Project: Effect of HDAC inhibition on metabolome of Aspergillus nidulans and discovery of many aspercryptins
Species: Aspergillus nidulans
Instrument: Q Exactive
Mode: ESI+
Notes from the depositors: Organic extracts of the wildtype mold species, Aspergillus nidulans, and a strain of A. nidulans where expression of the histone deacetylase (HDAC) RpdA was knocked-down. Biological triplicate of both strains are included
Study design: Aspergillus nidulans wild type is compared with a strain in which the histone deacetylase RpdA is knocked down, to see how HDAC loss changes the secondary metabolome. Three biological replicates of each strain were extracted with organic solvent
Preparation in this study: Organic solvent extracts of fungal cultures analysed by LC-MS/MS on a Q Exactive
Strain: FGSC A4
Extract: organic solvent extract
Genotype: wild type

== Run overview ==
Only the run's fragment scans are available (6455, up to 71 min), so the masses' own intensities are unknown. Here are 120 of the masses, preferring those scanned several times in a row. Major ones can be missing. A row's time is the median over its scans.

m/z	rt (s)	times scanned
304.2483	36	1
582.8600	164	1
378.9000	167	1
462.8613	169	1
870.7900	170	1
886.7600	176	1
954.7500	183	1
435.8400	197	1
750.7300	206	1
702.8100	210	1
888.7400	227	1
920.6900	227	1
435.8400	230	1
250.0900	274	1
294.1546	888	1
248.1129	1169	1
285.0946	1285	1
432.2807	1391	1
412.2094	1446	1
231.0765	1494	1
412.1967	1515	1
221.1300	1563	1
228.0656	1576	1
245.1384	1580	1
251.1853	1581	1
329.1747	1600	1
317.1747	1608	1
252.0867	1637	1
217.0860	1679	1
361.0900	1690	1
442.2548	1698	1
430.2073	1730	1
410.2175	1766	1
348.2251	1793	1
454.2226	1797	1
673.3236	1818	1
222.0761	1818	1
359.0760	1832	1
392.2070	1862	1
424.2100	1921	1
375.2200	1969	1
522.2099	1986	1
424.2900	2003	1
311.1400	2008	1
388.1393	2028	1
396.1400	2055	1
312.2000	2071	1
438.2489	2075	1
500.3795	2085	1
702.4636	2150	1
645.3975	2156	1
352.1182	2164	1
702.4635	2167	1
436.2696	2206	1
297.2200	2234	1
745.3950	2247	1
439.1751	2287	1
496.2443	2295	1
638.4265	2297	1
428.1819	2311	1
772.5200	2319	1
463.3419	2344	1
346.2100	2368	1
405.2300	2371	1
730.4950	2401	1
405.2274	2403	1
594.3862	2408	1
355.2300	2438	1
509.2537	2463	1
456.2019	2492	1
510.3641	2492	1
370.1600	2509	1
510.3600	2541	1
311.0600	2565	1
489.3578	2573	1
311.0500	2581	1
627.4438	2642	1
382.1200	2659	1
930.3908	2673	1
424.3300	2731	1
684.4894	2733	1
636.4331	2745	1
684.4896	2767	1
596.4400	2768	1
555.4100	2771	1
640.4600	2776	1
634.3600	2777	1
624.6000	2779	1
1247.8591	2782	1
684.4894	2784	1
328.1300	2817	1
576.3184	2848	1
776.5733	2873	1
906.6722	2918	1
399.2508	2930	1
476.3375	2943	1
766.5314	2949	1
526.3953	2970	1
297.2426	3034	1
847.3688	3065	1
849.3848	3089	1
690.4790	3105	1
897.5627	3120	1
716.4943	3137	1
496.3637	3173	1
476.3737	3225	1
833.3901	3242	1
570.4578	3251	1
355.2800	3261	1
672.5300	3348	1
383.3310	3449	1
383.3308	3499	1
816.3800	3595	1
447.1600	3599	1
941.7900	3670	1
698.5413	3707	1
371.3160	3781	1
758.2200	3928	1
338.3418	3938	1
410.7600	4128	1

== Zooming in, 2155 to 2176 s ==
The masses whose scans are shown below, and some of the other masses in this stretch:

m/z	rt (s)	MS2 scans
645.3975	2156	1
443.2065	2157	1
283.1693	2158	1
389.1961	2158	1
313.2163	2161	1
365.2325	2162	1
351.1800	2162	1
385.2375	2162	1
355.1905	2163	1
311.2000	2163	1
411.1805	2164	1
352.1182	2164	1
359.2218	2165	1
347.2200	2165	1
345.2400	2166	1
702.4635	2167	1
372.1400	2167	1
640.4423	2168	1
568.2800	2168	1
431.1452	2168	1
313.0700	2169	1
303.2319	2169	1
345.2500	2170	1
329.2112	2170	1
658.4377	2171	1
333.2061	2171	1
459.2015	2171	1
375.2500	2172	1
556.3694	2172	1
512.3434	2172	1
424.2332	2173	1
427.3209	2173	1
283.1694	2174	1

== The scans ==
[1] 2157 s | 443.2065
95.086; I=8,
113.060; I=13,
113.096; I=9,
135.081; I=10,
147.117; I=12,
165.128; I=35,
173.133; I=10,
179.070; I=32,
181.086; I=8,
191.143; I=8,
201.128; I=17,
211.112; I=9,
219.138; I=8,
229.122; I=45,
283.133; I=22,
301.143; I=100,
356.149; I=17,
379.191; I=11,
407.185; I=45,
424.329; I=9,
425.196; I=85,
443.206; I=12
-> The ion is C25H31O7+. Estimated probability 0.99.
Assigned peaks:
- 95.086 = C7H11+
- 113.060 = C6H9O2+
- 113.096 = C7H13O+
- 135.081 = C9H11O+
- 147.117 = C11H15+
- 165.128 = C11H17O+
- 173.133 = C13H17+
- 179.070 = C10H11O3+
- 181.086 = C10H13O3+
- 191.143 = C13H19O+
- 201.128 = C14H17O+
- 211.112 = C15H15O+
- 219.138 = C14H19O2+
- 229.122 = C15H17O2+
- 283.133 = C18H19O3+
- 301.143 = C18H21O4+
- 379.191 = C24H27O4+
- 407.185 = C25H27O5+
- 425.196 = C25H29O6+
- 443.206 = precursor

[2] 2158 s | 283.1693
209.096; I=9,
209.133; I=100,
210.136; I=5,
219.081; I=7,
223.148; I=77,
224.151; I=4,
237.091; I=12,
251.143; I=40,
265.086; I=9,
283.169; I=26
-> The ion is C19H23O2+. Estimated probability 0.99.
Assigned peaks:
- 209.096 = C15H13O+
- 209.133 = C16H17+
- 223.148 = C17H19+
- 251.143 = C18H19O+
- 283.169 = precursor

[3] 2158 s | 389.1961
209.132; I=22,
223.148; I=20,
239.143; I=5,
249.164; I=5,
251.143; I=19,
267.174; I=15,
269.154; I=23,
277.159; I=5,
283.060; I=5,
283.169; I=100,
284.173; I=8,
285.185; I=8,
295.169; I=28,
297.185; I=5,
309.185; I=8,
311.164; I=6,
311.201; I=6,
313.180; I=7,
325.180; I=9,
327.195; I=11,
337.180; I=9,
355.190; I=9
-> The ion is C22H29O6+. Estimated probability 0.97.
Assigned peaks:
- 209.132 = C16H17+
- 223.148 = C17H19+
- 239.143 = C17H19O+
- 249.164 = C19H21+
- 251.143 = C18H19O+
- 267.174 = C19H23O+
- 269.154 = C18H21O2+
- 277.159 = C20H21O+
- 283.169 = C19H23O2+
- 285.185 = C19H25O2+
- 295.169 = C20H23O2+
- 297.185 = C20H25O2+
- 309.185 = C21H25O2+
- 311.164 = C20H23O3+
- 311.201 = C21H27O2+
- 313.180 = C20H25O3+
- 325.180 = C21H25O3+
- 327.195 = C21H27O3+

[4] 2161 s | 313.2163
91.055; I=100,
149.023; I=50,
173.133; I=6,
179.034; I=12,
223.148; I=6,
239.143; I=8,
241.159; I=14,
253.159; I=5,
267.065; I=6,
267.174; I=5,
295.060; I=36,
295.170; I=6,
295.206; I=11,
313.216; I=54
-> The ion is C21H29O2+. Estimated probability 0.95.
Assigned peaks:
- 91.055 = C7H7+
- 173.133 = C13H17+
- 223.148 = C17H19+
- 239.143 = C17H19O+
- 241.159 = C17H21O+
- 253.159 = C18H21O+
- 267.174 = C19H23O+
- 295.206 = C21H27O+
- 313.216 = precursor

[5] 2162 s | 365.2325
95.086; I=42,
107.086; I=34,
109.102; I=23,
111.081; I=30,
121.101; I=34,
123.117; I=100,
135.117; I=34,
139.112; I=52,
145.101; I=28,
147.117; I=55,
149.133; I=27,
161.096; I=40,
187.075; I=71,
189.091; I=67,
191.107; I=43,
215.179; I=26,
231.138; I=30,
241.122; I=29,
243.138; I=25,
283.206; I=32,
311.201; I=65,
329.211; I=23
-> Ion C21H33O5+, likely [M+H]+ of C21H32O5; structure open. Estimated probability 0.96.
Assigned peaks:
- 95.086 = C7H11+
- 107.086 = C8H11+
- 109.102 = C8H13+
- 111.081 = C7H11O+
- 121.101 = C9H13+
- 123.117 = C9H15+
- 135.117 = C10H15+
- 139.112 = C9H15O+
- 145.101 = C11H13+
- 147.117 = C11H15+
- 149.133 = C11H17+
- 161.096 = C11H13O+
- 187.075 = C12H11O2+
- 189.091 = C12H13O2+
- 191.107 = C12H15O2+
- 215.179 = C16H23+
- 231.138 = C15H19O2+
- 283.206 = C20H27O+
- 311.201 = C21H27O2+
- 329.211 = C21H29O3+

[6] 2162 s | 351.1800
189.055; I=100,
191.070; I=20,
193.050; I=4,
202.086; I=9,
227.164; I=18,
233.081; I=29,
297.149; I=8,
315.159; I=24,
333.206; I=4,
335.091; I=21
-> Ion C19H27O6+, likely [M+H]+ of C19H26O6; structure open. Estimated probability 0.80.
Assigned peaks:
- 189.055 = C11H9O3+
- 191.070 = C11H11O3+
- 193.050 = C10H9O4+
- 227.164 = C13H23O3+
- 233.081 = C13H13O4+
- 297.149 = C19H21O3+
- 315.159 = C19H23O4+

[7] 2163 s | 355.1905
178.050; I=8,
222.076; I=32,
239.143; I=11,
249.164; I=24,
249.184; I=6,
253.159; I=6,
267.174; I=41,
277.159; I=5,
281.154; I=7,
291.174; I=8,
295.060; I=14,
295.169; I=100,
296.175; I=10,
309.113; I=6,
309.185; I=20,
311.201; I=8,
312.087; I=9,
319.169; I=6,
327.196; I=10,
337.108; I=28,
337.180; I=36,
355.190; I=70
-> The ion is C22H27O4+. Estimated probability 1.00.
Assigned peaks:
- 239.143 = C17H19O+
- 249.164 = C19H21+
- 253.159 = C18H21O+
- 267.174 = C19H23O+
- 277.159 = C20H21O+
- 281.154 = C19H21O2+
- 291.174 = C21H23O+
- 295.169 = C20H23O2+
- 309.185 = C21H25O2+
- 311.201 = C21H27O2+
- 319.169 = C22H23O2+
- 327.196 = C21H27O3+
- 337.180 = C22H25O3+
- 355.190 = precursor

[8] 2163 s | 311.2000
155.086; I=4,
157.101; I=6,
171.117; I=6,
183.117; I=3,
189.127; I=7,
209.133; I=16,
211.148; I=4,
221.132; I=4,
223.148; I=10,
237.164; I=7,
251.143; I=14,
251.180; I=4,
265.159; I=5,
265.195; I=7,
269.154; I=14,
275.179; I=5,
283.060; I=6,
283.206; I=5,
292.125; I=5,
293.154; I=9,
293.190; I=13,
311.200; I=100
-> Best ion formula, uncertain: C21H27O2+. Estimated probability 0.86.
Assigned peaks:
- 155.086 = C12H11+
- 157.101 = C12H13+
- 171.117 = C13H15+
- 183.117 = C14H15+
- 189.127 = C13H17O+
- 209.133 = C16H17+
- 211.148 = C16H19+
- 221.132 = C17H17+
- 223.148 = C17H19+
- 237.164 = C18H21+
- 251.143 = C18H19O+
- 251.180 = C19H23+
- 265.159 = C19H21O+
- 265.195 = C20H25+
- 269.154 = C18H21O2+
- 275.179 = C21H23+
- 283.206 = C20H27O+
- 293.190 = C21H25O+
- 311.200 = precursor

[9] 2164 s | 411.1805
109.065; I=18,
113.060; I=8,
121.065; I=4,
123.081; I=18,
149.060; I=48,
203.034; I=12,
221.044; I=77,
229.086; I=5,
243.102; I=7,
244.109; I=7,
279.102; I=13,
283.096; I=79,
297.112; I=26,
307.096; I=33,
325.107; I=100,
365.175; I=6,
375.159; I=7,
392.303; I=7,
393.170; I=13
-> The ion is C24H27O6+. Estimated probability 0.99.
Assigned peaks:
- 109.065 = C7H9O+
- 113.060 = C6H9O2+
- 121.065 = C8H9O+
- 123.081 = C8H11O+
- 149.060 = C9H9O2+
- 203.034 = C11H7O4+
- 221.044 = C11H9O5+
- 229.086 = C14H13O3+
- 243.102 = C15H15O3+
- 279.102 = C18H15O3+
- 283.096 = C17H15O4+
- 297.112 = C18H17O4+
- 307.096 = C19H15O4+
- 325.107 = C19H17O5+
- 365.175 = C23H25O4+
- 375.159 = C24H23O4+
- 393.170 = C24H25O5+

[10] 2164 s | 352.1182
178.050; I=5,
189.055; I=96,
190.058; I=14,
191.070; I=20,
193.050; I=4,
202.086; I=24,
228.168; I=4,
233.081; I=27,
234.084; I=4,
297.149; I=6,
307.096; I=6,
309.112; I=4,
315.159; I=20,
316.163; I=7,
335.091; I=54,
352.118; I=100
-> The ion is C20H18NO5+. Estimated probability 0.94.
Assigned peaks:
- 178.050 = C9H8NO3+
- 189.055 = C11H9O3+
- 191.070 = C11H11O3+
- 193.050 = C10H9O4+
- 202.086 = C12H12NO2+
- 233.081 = C13H13O4+
- 307.096 = C19H15O4+
- 309.112 = C19H17O4+
- 335.091 = C20H15O5+
- 352.118 = precursor

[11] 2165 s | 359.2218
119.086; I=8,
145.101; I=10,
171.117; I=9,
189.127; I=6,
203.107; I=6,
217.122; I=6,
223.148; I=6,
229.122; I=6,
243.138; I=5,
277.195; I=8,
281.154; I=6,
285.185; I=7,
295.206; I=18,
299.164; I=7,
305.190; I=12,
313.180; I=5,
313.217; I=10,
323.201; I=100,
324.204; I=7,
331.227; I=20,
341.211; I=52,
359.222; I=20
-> The ion is C22H31O4+. Estimated probability 0.99.
Ranked candidates for C22H30O4 [M+H]+:
- 6% Indoxamycin D, CC=C(CO)C1OC2C(C)=CC(C)(C=CC(=O)O)C3C(C)=CC1(C)C23C
- 4% Indoxamycin F, C=C1C(O)C(C)(C=CC(=O)O)C2C(C)=CC3(C)C(C(C)=CC)OC1C23C
- 3% CC12CCC(=O)CC1C(=O)CC1C2CCC2(C)C1CCC21CCC(=O)O1
- 87% none of these
Assigned peaks:
- 119.086 = C9H11+
- 145.101 = C11H13+
- 171.117 = C13H15+
- 189.127 = C13H17O+
- 203.107 = C13H15O2+
- 217.122 = C14H17O2+
- 223.148 = C17H19+
- 229.122 = C15H17O2+
- 243.138 = C16H19O2+
- 277.195 = C21H25+
- 281.154 = C19H21O2+
- 285.185 = C19H25O2+
- 295.206 = C21H27O+
- 299.164 = C19H23O3+
- 305.190 = C22H25O+
- 313.180 = C20H25O3+
- 313.217 = C21H29O2+
- 323.201 = C22H27O2+
- 331.227 = C21H31O3+
- 341.211 = C22H29O3+
- 359.222 = precursor

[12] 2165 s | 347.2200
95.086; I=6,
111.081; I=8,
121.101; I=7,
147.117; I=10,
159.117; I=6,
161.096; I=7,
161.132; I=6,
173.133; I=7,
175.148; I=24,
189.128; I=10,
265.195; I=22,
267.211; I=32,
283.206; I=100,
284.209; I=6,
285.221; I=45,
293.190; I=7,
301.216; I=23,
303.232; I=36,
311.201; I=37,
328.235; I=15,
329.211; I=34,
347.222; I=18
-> Ion C21H31O4+, likely [M+H]+ of C21H30O4; structure open. Estimated probability 0.95.
Assigned peaks:
- 95.086 = C7H11+
- 111.081 = C7H11O+
- 121.101 = C9H13+
- 147.117 = C11H15+
- 159.117 = C12H15+
- 161.096 = C11H13O+
- 161.132 = C12H17+
- 173.133 = C13H17+
- 175.148 = C13H19+
- 189.128 = C13H17O+
- 265.195 = C20H25+
- 267.211 = C20H27+
- 283.206 = C20H27O+
- 285.221 = C20H29O+
- 293.190 = C21H25O+
- 301.216 = C20H29O2+
- 303.232 = C20H31O2+
- 311.201 = C21H27O2+
- 329.211 = C21H29O3+
- 347.222 = precursor

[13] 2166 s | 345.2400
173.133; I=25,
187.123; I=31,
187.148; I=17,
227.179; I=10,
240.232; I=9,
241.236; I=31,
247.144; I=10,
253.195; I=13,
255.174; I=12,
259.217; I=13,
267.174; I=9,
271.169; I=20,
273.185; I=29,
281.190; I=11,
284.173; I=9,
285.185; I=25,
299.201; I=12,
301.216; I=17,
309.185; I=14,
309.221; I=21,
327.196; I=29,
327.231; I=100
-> Unassigned.

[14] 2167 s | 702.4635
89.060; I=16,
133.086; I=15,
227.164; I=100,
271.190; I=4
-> Ion C33H68NO14+, likely [M+NH4]+ of C33H64O14; structure open. Estimated probability 0.98.
Assigned peaks:
- 89.060 = C4H9O2+
- 133.086 = C6H13O3+
- 227.164 = C13H23O3+
- 271.190 = C15H27O4+

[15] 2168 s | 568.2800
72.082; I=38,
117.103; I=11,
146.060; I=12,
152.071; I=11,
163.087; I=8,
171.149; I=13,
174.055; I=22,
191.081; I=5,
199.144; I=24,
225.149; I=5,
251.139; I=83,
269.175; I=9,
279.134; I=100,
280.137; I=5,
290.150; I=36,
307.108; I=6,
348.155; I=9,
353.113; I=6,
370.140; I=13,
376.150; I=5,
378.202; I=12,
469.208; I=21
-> Fragments with one fitting formula: 117.103 C5H13N2O+, 72.082 C4H10N+. Tentative formulas, best first: C34H38N3O5+ 0.10.

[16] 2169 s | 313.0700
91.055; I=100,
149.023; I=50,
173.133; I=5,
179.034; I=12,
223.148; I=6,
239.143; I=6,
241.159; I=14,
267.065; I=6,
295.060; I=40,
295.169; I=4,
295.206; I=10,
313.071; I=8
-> Ion C17H13O6+, likely [M+H]+ of C17H12O6; structure open. Estimated probability 0.77.
Assigned peaks:
- 91.055 = C7H7+
- 149.023 = C8H5O3+
- 179.034 = C9H7O4+
- 267.065 = C16H11O4+
- 295.060 = C17H11O5+
- 313.071 = precursor

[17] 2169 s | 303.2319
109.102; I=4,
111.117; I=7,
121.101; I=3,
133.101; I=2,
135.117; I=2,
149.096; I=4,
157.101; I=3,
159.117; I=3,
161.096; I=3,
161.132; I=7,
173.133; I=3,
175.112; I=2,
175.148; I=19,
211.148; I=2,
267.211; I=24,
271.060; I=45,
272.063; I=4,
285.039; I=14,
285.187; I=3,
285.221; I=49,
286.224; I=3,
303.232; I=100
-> The ion is C20H31O2+. Estimated probability 1.00.
Ranked candidates for C20H30O2 [M+H]+:
- 10% Mibolerone, CC1CC2=CC(=O)CCC2C2CCC3(C)C(CCC3(C)O)C12
- 6% CC(O)C1CCC2C3CCC4=CC(=O)CC4(C)C3CCC12C
- 4% Norethandrolone, CCC1(O)CCC2C3CCC4=CC(=O)CCC4C3CCC21C
- 80% none of these
Assigned peaks:
- 109.102 = C8H13+
- 111.117 = C8H15+
- 121.101 = C9H13+
- 133.101 = C10H13+
- 135.117 = C10H15+
- 149.096 = C10H13O+
- 157.101 = C12H13+
- 159.117 = C12H15+
- 161.096 = C11H13O+
- 161.132 = C12H17+
- 173.133 = C13H17+
- 175.112 = C12H15O+
- 175.148 = C13H19+
- 267.211 = C20H27+
- 285.221 = C20H29O+
- 303.232 = precursor

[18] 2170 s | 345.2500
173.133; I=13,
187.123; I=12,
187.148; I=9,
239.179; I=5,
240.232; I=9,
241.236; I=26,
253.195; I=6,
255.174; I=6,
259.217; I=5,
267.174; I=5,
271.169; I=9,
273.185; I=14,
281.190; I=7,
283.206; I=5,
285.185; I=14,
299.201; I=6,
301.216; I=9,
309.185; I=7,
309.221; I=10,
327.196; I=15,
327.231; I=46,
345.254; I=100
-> No confident match or formula.

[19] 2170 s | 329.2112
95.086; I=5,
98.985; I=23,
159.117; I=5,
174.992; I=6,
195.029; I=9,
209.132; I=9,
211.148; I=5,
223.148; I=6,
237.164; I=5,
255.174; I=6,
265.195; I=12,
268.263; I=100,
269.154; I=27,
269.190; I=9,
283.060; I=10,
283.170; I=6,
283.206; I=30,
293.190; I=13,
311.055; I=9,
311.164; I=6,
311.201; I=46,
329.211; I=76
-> The ion is C21H29O3+. Estimated probability 0.98.
Assigned peaks:
- 95.086 = C7H11+
- 159.117 = C12H15+
- 209.132 = C16H17+
- 211.148 = C16H19+
- 223.148 = C17H19+
- 237.164 = C18H21+
- 255.174 = C18H23O+
- 265.195 = C20H25+
- 269.154 = C18H21O2+
- 269.190 = C19H25O+
- 283.170 = C19H23O2+
- 283.206 = C20H27O+
- 293.190 = C21H25O+
- 311.201 = C21H27O2+
- 329.211 = precursor

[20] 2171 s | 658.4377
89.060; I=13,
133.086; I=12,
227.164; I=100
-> Ion C31H64NO13+, likely [M+NH4]+ of C31H60O13; structure open. Estimated probability 0.98.
Ranked candidates for C31H60O13 [M+NH4]+:
- 13% CC(=O)CCCCCCCCC(=O)OCCOCCOCCOCCOCCOCCOCCOCCOCCOCCO (in silico)
- 4% C=C(CCCCCCCCC(=O)O)OCCOCCOCCOCCOCCOCCOCCOCCOCCOCCO (in silico)
- 83% none of these
Assigned peaks:
- 89.060 = C4H9O2+
- 133.086 = C6H13O3+
- 227.164 = C13H23O3+

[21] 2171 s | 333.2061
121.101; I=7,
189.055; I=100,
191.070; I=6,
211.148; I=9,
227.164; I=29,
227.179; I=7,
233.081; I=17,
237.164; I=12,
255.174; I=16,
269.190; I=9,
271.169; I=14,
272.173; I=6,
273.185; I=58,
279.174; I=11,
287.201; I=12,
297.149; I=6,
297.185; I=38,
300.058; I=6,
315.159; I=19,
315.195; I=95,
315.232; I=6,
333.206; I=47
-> The ion is C20H29O4+. Estimated probability 1.00.
Assigned peaks:
- 121.101 = C9H13+
- 189.055 = C11H9O3+
- 191.070 = C11H11O3+
- 211.148 = C16H19+
- 227.164 = C13H23O3+
- 227.179 = C17H23+
- 233.081 = C13H13O4+
- 237.164 = C18H21+
- 255.174 = C18H23O+
- 269.190 = C19H25O+
- 271.169 = C18H23O2+
- 273.185 = C18H25O2+
- 279.174 = C20H23O+
- 287.201 = C19H27O2+
- 297.185 = C20H25O2+
- 315.195 = C20H27O3+
- 333.206 = precursor

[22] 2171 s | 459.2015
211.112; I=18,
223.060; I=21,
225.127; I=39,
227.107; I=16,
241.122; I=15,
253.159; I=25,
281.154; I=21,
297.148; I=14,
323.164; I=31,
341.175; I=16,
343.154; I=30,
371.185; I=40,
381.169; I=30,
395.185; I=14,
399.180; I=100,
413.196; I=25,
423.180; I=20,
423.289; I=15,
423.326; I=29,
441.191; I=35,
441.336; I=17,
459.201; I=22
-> The ion is C25H31O8+. Estimated probability 1.00.
Assigned peaks:
- 211.112 = C15H15O+
- 223.060 = C11H11O5+
- 225.127 = C16H17O+
- 227.107 = C15H15O2+
- 241.122 = C16H17O2+
- 253.159 = C18H21O+
- 281.154 = C19H21O2+
- 297.148 = C19H21O3+
- 323.164 = C21H23O3+
- 341.175 = C21H25O4+
- 343.154 = C20H23O5+
- 371.185 = C22H27O5+
- 381.169 = C23H25O5+
- 395.185 = C24H27O5+
- 399.180 = C23H27O6+
- 413.196 = C24H29O6+
- 423.180 = C25H27O6+
- 441.191 = C25H29O7+
- 459.201 = precursor

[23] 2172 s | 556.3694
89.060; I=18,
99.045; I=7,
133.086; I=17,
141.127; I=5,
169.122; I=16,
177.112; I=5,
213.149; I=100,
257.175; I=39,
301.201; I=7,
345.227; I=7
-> Ion C26H54NO11+, likely [M+NH4]+ of C26H50O11; structure open. Estimated probability 0.97.
Assigned peaks:
- 89.060 = C4H9O2+
- 99.045 = C5H7O2+
- 133.086 = C6H13O3+
- 141.127 = C9H17O+
- 169.122 = C10H17O2+
- 177.112 = C8H17O4+
- 213.149 = C12H21O3+
- 257.175 = C14H25O4+
- 301.201 = C16H29O5+

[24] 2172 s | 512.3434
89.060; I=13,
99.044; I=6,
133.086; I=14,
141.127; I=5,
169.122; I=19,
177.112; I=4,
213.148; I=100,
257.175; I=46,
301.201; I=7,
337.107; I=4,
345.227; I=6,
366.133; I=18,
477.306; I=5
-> Ion C24H50NO10+, likely [M+NH4]+ of C24H46O10; structure open. Estimated probability 0.91.
Assigned peaks:
- 89.060 = C4H9O2+
- 99.044 = C5H7O2+
- 133.086 = C6H13O3+
- 141.127 = C9H17O+
- 169.122 = C10H17O2+
- 177.112 = C8H17O4+
- 213.148 = C12H21O3+
- 257.175 = C14H25O4+
- 477.306 = C24H45O9+

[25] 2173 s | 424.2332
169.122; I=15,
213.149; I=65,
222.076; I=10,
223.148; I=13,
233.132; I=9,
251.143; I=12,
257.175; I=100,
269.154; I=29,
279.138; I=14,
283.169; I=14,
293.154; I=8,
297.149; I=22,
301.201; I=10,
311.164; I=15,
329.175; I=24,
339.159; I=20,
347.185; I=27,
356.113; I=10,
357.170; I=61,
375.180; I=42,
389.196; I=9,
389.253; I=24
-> Ion C22H34NO7+, likely [M+NH4]+ of C22H30O7; structure open. Estimated probability 0.99.
Ranked candidates for C22H30O7 [M+NH4]+:
- 10% C=C1CC23CC1(O)CCC2C1(C=O)CC(O)CC(C)(C(=O)OC)C1C3C(=O)OC
- 5% C=C1CC23CC1(O)C(O)CC2C1(C=O)CCCC(C)(C(=O)OC)C1C3C(=O)OC
- 85% none of these
Assigned peaks:
- 169.122 = C10H17O2+
- 213.149 = C12H21O3+
- 222.076 = C11H12NO4+
- 223.148 = C17H19+
- 233.132 = C18H17+
- 257.175 = C14H25O4+
- 279.138 = C19H19O2+
- 283.169 = C19H23O2+
- 293.154 = C20H21O2+
- 297.149 = C19H21O3+
- 301.201 = C16H29O5+
- 311.164 = C20H23O3+
- 329.175 = C20H25O4+
- 339.159 = C21H23O4+
- 347.185 = C20H27O5+
- 357.170 = C21H25O5+
- 375.180 = C21H27O6+
- 389.196 = C22H29O6+

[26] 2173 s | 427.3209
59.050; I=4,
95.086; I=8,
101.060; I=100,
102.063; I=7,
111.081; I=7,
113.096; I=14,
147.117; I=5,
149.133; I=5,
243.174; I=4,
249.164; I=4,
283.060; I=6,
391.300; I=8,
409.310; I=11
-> Level 4: C28H43O3+.
Assigned peaks:
- 59.050 = C3H7O+
- 95.086 = C7H11+
- 101.060 = C5H9O2+
- 111.081 = C7H11O+
- 113.096 = C7H13O+
- 147.117 = C11H15+
- 149.133 = C11H17+
- 243.174 = C17H23O+
- 391.300 = C28H39O+
- 409.310 = C28H41O2+

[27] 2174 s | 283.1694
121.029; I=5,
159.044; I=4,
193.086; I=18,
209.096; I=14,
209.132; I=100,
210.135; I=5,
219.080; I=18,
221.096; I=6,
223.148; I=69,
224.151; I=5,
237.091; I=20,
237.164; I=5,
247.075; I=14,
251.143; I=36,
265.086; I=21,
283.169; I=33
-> The ion is C19H23O2+. Estimated probability 0.99.
Assigned peaks:
- 121.029 = C7H5O2+
- 159.044 = C10H7O2+
- 209.096 = C15H13O+
- 209.132 = C16H17+
- 221.096 = C16H13O+
- 223.148 = C17H19+
- 237.164 = C18H21+
- 251.143 = C18H19O+
- 283.169 = precursor

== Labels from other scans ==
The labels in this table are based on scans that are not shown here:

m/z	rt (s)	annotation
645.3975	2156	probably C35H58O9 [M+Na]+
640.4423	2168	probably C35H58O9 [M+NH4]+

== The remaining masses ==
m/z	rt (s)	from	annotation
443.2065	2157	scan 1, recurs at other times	C25H31O7+ (perhaps background, or a peak's tail)
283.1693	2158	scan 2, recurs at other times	C19H23O2+ (perhaps background, or a peak's tail)
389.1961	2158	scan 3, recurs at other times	C22H29O6+ (perhaps background, or a peak's tail)
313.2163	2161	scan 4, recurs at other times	C21H29O2+ (perhaps background, or a peak's tail)
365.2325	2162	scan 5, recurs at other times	probably C21H32O5 [M+H]+ (perhaps background, or a peak's tail)
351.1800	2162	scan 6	probably C19H26O6 [M+H]+
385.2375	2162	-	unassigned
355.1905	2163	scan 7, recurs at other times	C22H27O4+ (perhaps background, or a peak's tail)
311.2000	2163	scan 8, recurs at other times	tentatively C21H27O2+ (perhaps background, or a peak's tail)
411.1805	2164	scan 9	C24H27O6+
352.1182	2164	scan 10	C20H18NO5+
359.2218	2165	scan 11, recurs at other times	C22H31O4+ (perhaps background, or a peak's tail)
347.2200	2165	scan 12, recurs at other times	probably C21H30O4 [M+H]+ (perhaps background, or a peak's tail)
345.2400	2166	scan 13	unassigned
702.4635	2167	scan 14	probably C33H64O14 [M+NH4]+
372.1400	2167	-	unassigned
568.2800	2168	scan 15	unassigned
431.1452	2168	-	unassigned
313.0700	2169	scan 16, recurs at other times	probably C17H12O6 [M+H]+ (perhaps background, or a peak's tail)
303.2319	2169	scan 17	C20H31O2+
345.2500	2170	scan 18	unassigned
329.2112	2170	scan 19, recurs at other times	C21H29O3+ (perhaps background, or a peak's tail)
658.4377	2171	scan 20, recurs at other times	probably C31H60O13 [M+NH4]+ (perhaps background, or a peak's tail)
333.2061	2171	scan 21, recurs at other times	C20H29O4+ (perhaps background, or a peak's tail)
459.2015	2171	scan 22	C25H31O8+
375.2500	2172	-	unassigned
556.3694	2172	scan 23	probably C26H50O11 [M+NH4]+
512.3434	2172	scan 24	probably C24H46O10 [M+NH4]+
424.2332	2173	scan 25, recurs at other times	probably C22H30O7 [M+NH4]+ (perhaps background, or a peak's tail)
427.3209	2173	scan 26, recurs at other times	C28H43O3+ (perhaps background, or a peak's tail)
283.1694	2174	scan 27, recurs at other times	C19H23O2+ (perhaps background, or a peak's tail)